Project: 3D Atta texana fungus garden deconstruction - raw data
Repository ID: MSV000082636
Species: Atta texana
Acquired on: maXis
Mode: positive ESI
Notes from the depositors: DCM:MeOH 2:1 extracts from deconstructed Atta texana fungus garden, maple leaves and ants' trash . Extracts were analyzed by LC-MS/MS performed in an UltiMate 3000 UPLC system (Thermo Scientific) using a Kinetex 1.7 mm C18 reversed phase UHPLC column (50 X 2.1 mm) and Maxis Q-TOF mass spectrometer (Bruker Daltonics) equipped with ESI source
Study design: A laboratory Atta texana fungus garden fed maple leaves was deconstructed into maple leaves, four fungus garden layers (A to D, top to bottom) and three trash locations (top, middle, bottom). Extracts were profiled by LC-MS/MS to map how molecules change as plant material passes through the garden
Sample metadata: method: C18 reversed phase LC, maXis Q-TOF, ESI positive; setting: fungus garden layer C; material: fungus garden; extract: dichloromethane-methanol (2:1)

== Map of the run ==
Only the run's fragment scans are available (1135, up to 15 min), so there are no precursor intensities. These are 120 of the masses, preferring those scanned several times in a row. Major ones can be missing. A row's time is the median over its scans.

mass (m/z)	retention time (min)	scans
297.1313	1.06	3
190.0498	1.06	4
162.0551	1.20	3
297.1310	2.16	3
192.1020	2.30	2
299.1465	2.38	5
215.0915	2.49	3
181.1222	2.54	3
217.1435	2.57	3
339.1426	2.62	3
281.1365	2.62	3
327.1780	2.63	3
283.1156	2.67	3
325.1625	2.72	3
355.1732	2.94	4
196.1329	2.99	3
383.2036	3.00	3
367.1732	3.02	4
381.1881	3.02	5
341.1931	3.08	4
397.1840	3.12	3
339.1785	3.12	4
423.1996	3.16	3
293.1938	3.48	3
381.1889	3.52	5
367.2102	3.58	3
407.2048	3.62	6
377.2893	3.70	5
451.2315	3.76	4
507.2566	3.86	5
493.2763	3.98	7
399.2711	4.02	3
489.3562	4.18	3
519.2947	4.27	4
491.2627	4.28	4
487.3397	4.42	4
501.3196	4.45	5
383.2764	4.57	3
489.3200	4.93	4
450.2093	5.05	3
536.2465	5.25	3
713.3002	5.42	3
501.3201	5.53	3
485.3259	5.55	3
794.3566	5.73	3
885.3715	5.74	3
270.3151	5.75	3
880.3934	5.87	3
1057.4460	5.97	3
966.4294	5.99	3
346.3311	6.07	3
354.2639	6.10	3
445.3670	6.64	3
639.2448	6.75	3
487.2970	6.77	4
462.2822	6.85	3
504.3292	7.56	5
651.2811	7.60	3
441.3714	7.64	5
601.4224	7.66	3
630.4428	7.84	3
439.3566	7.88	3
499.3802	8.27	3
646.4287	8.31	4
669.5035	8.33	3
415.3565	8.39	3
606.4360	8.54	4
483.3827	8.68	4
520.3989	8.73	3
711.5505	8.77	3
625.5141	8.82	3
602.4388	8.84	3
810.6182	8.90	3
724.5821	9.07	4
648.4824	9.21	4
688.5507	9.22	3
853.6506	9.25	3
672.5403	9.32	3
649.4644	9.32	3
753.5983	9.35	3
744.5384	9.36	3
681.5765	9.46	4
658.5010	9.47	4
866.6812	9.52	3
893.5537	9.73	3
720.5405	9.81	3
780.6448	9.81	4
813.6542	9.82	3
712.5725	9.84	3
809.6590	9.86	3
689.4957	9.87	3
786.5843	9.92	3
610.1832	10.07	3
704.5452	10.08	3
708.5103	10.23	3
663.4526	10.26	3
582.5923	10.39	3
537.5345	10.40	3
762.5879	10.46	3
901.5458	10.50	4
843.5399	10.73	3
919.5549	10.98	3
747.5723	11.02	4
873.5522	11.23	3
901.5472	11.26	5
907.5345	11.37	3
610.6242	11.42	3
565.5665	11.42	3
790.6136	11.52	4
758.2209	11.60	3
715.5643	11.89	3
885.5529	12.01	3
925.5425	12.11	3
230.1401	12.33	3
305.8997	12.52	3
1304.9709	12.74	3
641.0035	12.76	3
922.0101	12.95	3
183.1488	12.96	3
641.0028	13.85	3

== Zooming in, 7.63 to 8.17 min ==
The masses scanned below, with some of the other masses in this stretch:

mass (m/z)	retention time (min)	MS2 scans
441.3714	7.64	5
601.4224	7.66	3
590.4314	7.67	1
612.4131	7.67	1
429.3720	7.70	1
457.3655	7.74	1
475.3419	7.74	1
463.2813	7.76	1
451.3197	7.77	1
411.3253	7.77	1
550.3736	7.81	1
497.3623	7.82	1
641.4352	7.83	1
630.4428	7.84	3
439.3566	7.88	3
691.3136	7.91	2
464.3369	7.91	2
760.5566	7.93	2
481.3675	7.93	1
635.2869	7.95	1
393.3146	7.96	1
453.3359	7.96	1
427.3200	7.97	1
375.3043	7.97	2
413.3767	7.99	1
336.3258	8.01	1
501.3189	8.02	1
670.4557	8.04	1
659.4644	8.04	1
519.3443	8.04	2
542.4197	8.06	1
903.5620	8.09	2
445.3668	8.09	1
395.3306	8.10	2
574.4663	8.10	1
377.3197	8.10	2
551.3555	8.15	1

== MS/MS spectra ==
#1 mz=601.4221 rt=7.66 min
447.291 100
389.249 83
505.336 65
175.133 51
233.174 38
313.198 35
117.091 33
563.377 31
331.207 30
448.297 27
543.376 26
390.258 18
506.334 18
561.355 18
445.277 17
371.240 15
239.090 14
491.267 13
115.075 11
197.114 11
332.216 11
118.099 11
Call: Tentative composition C40H57O4+. This scan alone may not settle the call.

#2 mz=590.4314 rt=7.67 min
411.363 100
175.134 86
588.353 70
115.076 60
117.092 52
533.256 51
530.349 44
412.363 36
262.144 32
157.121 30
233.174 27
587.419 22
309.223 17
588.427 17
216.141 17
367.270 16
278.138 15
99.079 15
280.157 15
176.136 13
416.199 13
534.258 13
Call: Low-mass fragments fit 117.092 C6H13O2+, 115.076 C6H11O2+.

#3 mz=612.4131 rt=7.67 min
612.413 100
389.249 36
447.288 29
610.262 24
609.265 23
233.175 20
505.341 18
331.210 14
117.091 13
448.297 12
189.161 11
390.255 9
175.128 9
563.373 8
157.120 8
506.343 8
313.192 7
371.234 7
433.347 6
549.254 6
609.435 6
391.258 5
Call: Low-mass fragments fit 117.091 C6H13O2+.

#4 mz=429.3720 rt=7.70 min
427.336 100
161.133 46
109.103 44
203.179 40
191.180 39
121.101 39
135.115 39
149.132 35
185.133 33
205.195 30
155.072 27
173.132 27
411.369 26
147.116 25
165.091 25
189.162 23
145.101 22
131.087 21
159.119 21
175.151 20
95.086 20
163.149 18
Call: Tentative composition C29H49O2+. (p = 0.83).
Fragment ions:
205.195: C15H25+
203.179: C15H23+
191.180: C14H23+
185.133: C14H17+
173.132: C13H17+
165.091: C10H13O2+
163.149: C12H19+
161.133: C12H17+
149.132: C11H17+
147.116: C11H15+
145.101: C11H13+
121.101: C9H13+
95.086: C7H11+

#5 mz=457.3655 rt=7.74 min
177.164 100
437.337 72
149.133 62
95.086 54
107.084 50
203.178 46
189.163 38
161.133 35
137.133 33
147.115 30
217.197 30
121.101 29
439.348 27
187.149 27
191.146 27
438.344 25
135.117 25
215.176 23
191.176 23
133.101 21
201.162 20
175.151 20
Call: Ion C30H49O3+, likely [M+H]+ of C30H48O3; structure open.

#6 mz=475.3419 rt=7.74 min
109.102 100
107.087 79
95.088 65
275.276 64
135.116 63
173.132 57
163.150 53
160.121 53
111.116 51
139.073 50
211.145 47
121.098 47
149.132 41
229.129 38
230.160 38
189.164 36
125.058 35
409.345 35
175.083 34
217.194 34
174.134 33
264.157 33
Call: Tentative composition C29H47O5+.

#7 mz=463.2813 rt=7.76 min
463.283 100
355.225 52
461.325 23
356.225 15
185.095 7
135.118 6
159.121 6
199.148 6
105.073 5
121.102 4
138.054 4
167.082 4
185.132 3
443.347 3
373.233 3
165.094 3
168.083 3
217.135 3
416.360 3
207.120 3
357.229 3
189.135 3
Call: Ion C28H40NaO4+, likely [M+Na]+ of C28H40O4; structure open. (p = 0.72).
Fragment ions:
463.283: C28H40NaO4+ (precursor)
199.148: C15H19+
185.132: C14H17+
185.095: C13H13O+
Structure candidates for C28H40O4 [M+Na]+, most likely first:
Jiangxienone, CC(C)C(C)C=CC(C)C1CCC2C(=CC(=O)OC3(C)CCC=CC3=O)C(=O)CCC21C: 38%
(14beta,22e)-9,14-dihydroxyergosta-4,7,22-triene-3,6-dione, CC(C)C(C)C=CC(C)C1CCC2(O)C3=CC(=O)C4=CC(=O)CCC4(C)C3(O)CCC12C: 4%
CC(C)C(C)CCC(C)C1C=CC2C(=CC(=O)OC3(C)CCC=CC3=O)C(=O)CCC21C (in silico): 3%
none of these: 55%

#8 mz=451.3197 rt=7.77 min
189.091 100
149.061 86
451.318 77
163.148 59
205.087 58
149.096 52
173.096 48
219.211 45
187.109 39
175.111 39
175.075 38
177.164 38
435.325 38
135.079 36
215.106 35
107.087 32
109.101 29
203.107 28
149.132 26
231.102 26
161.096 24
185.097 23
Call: Tentative composition C30H43O3+. (p = 0.74).
Fragment ions:
451.318: C30H43O3+ (precursor)
231.102: C14H15O3+
219.211: C16H27+
215.106: C14H15O2+
203.107: C13H15O2+
189.091: C12H13O2+
185.097: C13H13O+
177.164: C13H21+
175.111: C12H15O+
175.075: C11H11O2+
173.096: C12H13O+
163.148: C12H19+
161.096: C11H13O+
149.132: C11H17+
149.096: C10H13O+
149.061: C9H9O2+
109.101: C8H13+

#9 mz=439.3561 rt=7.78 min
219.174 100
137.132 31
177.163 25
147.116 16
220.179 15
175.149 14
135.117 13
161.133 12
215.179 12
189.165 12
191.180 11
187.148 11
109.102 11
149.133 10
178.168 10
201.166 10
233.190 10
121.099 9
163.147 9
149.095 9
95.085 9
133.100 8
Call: Ion C30H47O2+, likely [M+H]+ of C30H46O2; structure open. (p = 0.72). Class: Prenol lipids.
Fragment ions:
233.190: C16H25O+
219.174: C15H23O+
215.179: C16H23+
191.180: C14H23+
187.148: C14H19+
177.163: C13H21+
175.149: C13H19+
163.147: C12H19+
161.133: C12H17+
149.095: C10H13O+
147.116: C11H15+
137.132: C10H17+
135.117: C10H15+
95.085: C7H11+

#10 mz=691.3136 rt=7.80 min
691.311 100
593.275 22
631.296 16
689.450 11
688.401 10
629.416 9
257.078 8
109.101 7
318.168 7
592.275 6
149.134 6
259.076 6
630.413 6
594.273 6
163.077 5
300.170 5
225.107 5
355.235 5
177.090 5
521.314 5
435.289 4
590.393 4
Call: Low-mass fragments fit 109.101 C8H13+.

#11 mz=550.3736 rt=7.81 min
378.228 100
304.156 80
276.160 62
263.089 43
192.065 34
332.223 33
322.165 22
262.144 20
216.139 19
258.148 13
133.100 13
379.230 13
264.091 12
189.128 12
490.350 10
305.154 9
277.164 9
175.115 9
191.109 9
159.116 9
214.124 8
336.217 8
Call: Tentative composition C31H52NO7+. This scan alone may not settle the call. (p = 0.79).
Fragment ions:
378.228: C21H32NO5+
336.217: C19H30NO4+
332.223: C20H30NO3+
322.165: C17H24NO5+
276.160: C16H22NO3+
262.144: C15H20NO3+
258.148: C16H20NO2+
192.065: C10H10NO3+
159.116: C12H15+
133.100: C10H13+

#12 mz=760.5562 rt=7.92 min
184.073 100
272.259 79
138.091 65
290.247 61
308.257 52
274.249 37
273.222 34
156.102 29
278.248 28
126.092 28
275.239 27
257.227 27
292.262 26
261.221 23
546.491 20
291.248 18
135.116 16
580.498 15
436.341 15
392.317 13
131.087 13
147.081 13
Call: Low-mass fragments fit 138.091 C8H12NO+, 135.116 C10H15+, 126.092 C7H12NO+.

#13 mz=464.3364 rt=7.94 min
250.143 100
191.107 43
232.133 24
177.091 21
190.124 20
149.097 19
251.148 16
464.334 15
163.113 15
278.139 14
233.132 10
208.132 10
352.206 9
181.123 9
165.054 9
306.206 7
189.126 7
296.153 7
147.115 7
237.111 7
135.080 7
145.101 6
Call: The ion is C27H46NO5+. (p = 0.92).
Fragment ions:
464.334: C27H46NO5+ (precursor)
306.206: C18H28NO3+
278.139: C15H20NO4+
250.143: C14H20NO3+
237.111: C13H17O4+
233.132: C18H17+
232.133: C14H18NO2+
208.132: C12H18NO2+
191.107: C12H15O2+
189.126: C13H17O+
181.123: C11H17O2+
177.091: C11H13O2+
165.054: C9H9O3+
149.097: C10H13O+
145.101: C11H13+
135.080: C9H11O+

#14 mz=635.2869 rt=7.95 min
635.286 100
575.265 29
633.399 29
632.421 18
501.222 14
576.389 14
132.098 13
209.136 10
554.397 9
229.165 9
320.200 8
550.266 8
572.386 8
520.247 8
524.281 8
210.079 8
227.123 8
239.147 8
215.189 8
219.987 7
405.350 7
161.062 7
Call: Tentative composition C37H39N4O6+. This scan alone may not settle the call.

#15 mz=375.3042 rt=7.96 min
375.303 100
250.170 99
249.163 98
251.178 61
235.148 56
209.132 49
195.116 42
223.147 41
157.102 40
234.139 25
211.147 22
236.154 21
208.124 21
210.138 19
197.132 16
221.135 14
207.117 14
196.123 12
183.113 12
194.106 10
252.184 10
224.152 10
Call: Tentative composition C28H39+. This scan alone may not settle the call. (p = 0.76).
Fragment ions:
375.303: C28H39+ (precursor)
251.178: C19H23+
250.170: C19H22+•
249.163: C19H21+
235.148: C18H19+
223.147: C17H19+
211.147: C16H19+
209.132: C16H17+
208.124: C16H16+•
207.117: C16H15+
197.132: C15H17+
195.116: C15H15+
157.102: C12H13+

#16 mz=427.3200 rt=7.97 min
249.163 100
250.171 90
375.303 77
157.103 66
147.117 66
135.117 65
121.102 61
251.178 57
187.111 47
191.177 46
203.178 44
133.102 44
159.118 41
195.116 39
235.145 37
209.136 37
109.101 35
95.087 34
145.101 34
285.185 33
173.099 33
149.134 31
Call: The ion is C28H43O3+. This scan alone may not settle the call.

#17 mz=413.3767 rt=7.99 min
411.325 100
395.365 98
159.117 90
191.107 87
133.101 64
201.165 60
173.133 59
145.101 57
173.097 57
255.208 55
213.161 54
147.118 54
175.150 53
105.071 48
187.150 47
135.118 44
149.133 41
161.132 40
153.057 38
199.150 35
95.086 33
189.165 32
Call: Tentative composition C29H49O+.

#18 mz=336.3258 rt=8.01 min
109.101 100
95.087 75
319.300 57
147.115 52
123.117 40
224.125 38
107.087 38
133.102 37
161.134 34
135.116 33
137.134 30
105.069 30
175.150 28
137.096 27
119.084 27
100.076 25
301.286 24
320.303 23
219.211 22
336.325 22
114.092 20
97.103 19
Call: The ion is C22H42NO+. This scan alone may not settle the call.

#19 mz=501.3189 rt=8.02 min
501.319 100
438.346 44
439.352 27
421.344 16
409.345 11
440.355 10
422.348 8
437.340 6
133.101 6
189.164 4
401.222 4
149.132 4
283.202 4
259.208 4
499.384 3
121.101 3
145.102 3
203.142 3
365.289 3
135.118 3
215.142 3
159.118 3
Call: Low-mass fragments fit 149.132 C11H17+, 133.101 C10H13+, 121.101 C9H13+.

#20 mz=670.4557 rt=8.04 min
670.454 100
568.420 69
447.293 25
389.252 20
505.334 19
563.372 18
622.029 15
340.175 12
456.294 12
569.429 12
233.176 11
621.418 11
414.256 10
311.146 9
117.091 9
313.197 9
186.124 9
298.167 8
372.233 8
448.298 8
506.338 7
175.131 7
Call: Low-mass fragments fit 117.091 C6H13O2+.

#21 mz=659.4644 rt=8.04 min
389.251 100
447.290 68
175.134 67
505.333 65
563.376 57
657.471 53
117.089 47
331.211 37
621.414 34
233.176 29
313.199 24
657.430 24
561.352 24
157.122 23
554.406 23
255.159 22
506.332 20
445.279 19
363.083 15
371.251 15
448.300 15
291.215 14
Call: Low-mass fragments fit 157.122 C9H17O2+.

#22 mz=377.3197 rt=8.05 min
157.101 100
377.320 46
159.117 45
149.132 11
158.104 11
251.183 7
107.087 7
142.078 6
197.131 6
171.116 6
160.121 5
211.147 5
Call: Tentative composition C28H41+. (p = 0.75).
Fragment ions:
377.320: C28H41+ (precursor)
211.147: C16H19+
171.116: C13H15+
159.117: C12H15+
157.101: C12H13+
149.132: C11H17+

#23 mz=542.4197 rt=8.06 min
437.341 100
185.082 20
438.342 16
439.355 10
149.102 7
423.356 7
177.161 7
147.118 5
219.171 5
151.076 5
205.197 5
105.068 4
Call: The ion is C34H56NO4+. (p = 0.94).
Fragment ions:
439.355: C30H47O2+
437.341: C30H45O2+
151.076: C9H11O2+

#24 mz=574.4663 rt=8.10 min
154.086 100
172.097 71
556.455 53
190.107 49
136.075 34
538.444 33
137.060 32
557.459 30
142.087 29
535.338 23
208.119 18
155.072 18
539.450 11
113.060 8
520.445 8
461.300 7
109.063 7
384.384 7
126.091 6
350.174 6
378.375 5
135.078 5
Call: Tentative composition C32H64NO7+. (p = 0.80).
Fragment ions:
556.455: C32H62NO6+ (loss of H2O)
538.444: C32H60NO5+ (loss of 2 H2O)
384.384: C24H50NO2+
208.119: C8H18NO5+
190.107: C8H16NO4+
172.097: C8H14NO3+
155.072: C11H9N+•
154.086: C8H12NO2+
142.087: C7H12NO2+
137.060: C8H9O2+
136.075: C8H10NO+
126.091: C7H12NO+
113.060: C6H9O2+

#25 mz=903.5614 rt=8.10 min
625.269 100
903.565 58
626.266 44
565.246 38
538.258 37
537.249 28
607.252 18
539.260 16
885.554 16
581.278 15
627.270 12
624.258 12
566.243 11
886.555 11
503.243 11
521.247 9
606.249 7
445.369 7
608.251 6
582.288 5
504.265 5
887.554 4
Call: Tentative composition C55H75N4O7+. Another ion of the same compound would help confirm this. (p = 0.71).
Fragment ions:
903.565: C55H75N4O7+ (precursor)
886.555: C55H74N4O6+•
885.554: C55H73N4O6+ (loss of H2O)
624.258: C35H36N4O7+•
607.252: C35H35N4O6+
606.249: C37H36NO7+
581.278: C34H37N4O5+
566.243: C34H34N2O6+•
565.246: C33H33N4O5+
538.258: C34H36NO5+
537.249: C32H33N4O4+
504.265: C33H34N3O2+
445.369: C29H49O3+

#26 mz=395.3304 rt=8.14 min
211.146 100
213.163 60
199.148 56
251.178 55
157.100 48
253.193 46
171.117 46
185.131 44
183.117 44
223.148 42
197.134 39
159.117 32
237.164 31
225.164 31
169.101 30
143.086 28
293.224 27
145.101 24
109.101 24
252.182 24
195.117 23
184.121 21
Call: The ion is C28H43O+. (p = 1.00). Class: Steroids and steroid derivatives.
Fragment ions:
251.178: C19H23+
237.164: C18H21+
225.164: C17H21+
223.148: C17H19+
213.163: C16H21+
199.148: C15H19+
195.117: C15H15+
185.131: C14H17+
183.117: C14H15+
171.117: C13H15+
169.101: C13H13+
159.117: C12H15+
157.100: C12H13+
145.101: C11H13+
143.086: C11H11+
109.101: C8H13+
Structure candidates, most likely first:
Cerevisterol, CC(C)C(C)C=CC(C)C1CCC2C3=CC(O)C4(O)CC(O)CCC4(C)C3CCC21C as [M+H-2H2O]+: 17%
ergosta-5,7,22,24(28)-tetraen-3beta-ol, C=C(C=CC(C)C1CCC2C3=CC=C4CC(O)CCC4(C)C3CCC21C)C(C)C as [M+H]+: 14%
2beta,3beta,12alpha-trihydroxyergosta-7,22-diene, CC(C)C(C)C=CC(C)C1CCC2C3=CCC4CC(O)C(O)CC4(C)C3CC(O)C21C as [M+H-2H2O]+: 6%
none of these: 63%

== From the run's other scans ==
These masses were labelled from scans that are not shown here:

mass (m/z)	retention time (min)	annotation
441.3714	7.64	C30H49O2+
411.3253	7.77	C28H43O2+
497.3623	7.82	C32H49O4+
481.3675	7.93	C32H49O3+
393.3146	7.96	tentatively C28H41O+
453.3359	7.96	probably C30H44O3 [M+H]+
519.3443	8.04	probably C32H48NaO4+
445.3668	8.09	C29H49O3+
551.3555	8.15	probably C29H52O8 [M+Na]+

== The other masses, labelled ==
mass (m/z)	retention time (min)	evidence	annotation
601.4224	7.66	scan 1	tentatively C40H57O4+
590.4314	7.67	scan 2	not assigned
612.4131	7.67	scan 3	not assigned
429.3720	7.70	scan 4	tentatively C29H49O2+
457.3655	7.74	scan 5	probably C30H48O3 [M+H]+
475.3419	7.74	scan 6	tentatively C29H47O5+
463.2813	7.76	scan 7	probably C28H40O4 [M+Na]+
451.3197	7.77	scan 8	tentatively C30H43O3+
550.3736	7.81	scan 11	tentatively C31H52NO7+
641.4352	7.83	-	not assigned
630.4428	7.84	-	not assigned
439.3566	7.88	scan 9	probably C30H46O2 [M+H]+
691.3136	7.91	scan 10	not assigned
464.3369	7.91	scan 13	C27H46NO5+
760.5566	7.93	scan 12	not assigned
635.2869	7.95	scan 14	tentatively C37H39N4O6+
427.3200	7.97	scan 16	probably C28H43O3+
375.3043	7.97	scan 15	tentatively C28H39+
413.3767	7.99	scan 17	tentatively C29H49O+
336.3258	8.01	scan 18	probably C22H42NO+
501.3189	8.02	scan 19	not assigned
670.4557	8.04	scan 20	not assigned
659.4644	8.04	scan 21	not assigned
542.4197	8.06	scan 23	C34H56NO4+
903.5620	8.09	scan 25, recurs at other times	tentatively C55H75N4O7+ (perhaps background, or a peak's tail)
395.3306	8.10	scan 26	C28H43O+
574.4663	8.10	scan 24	tentatively C32H64NO7+
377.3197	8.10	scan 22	tentatively C28H41+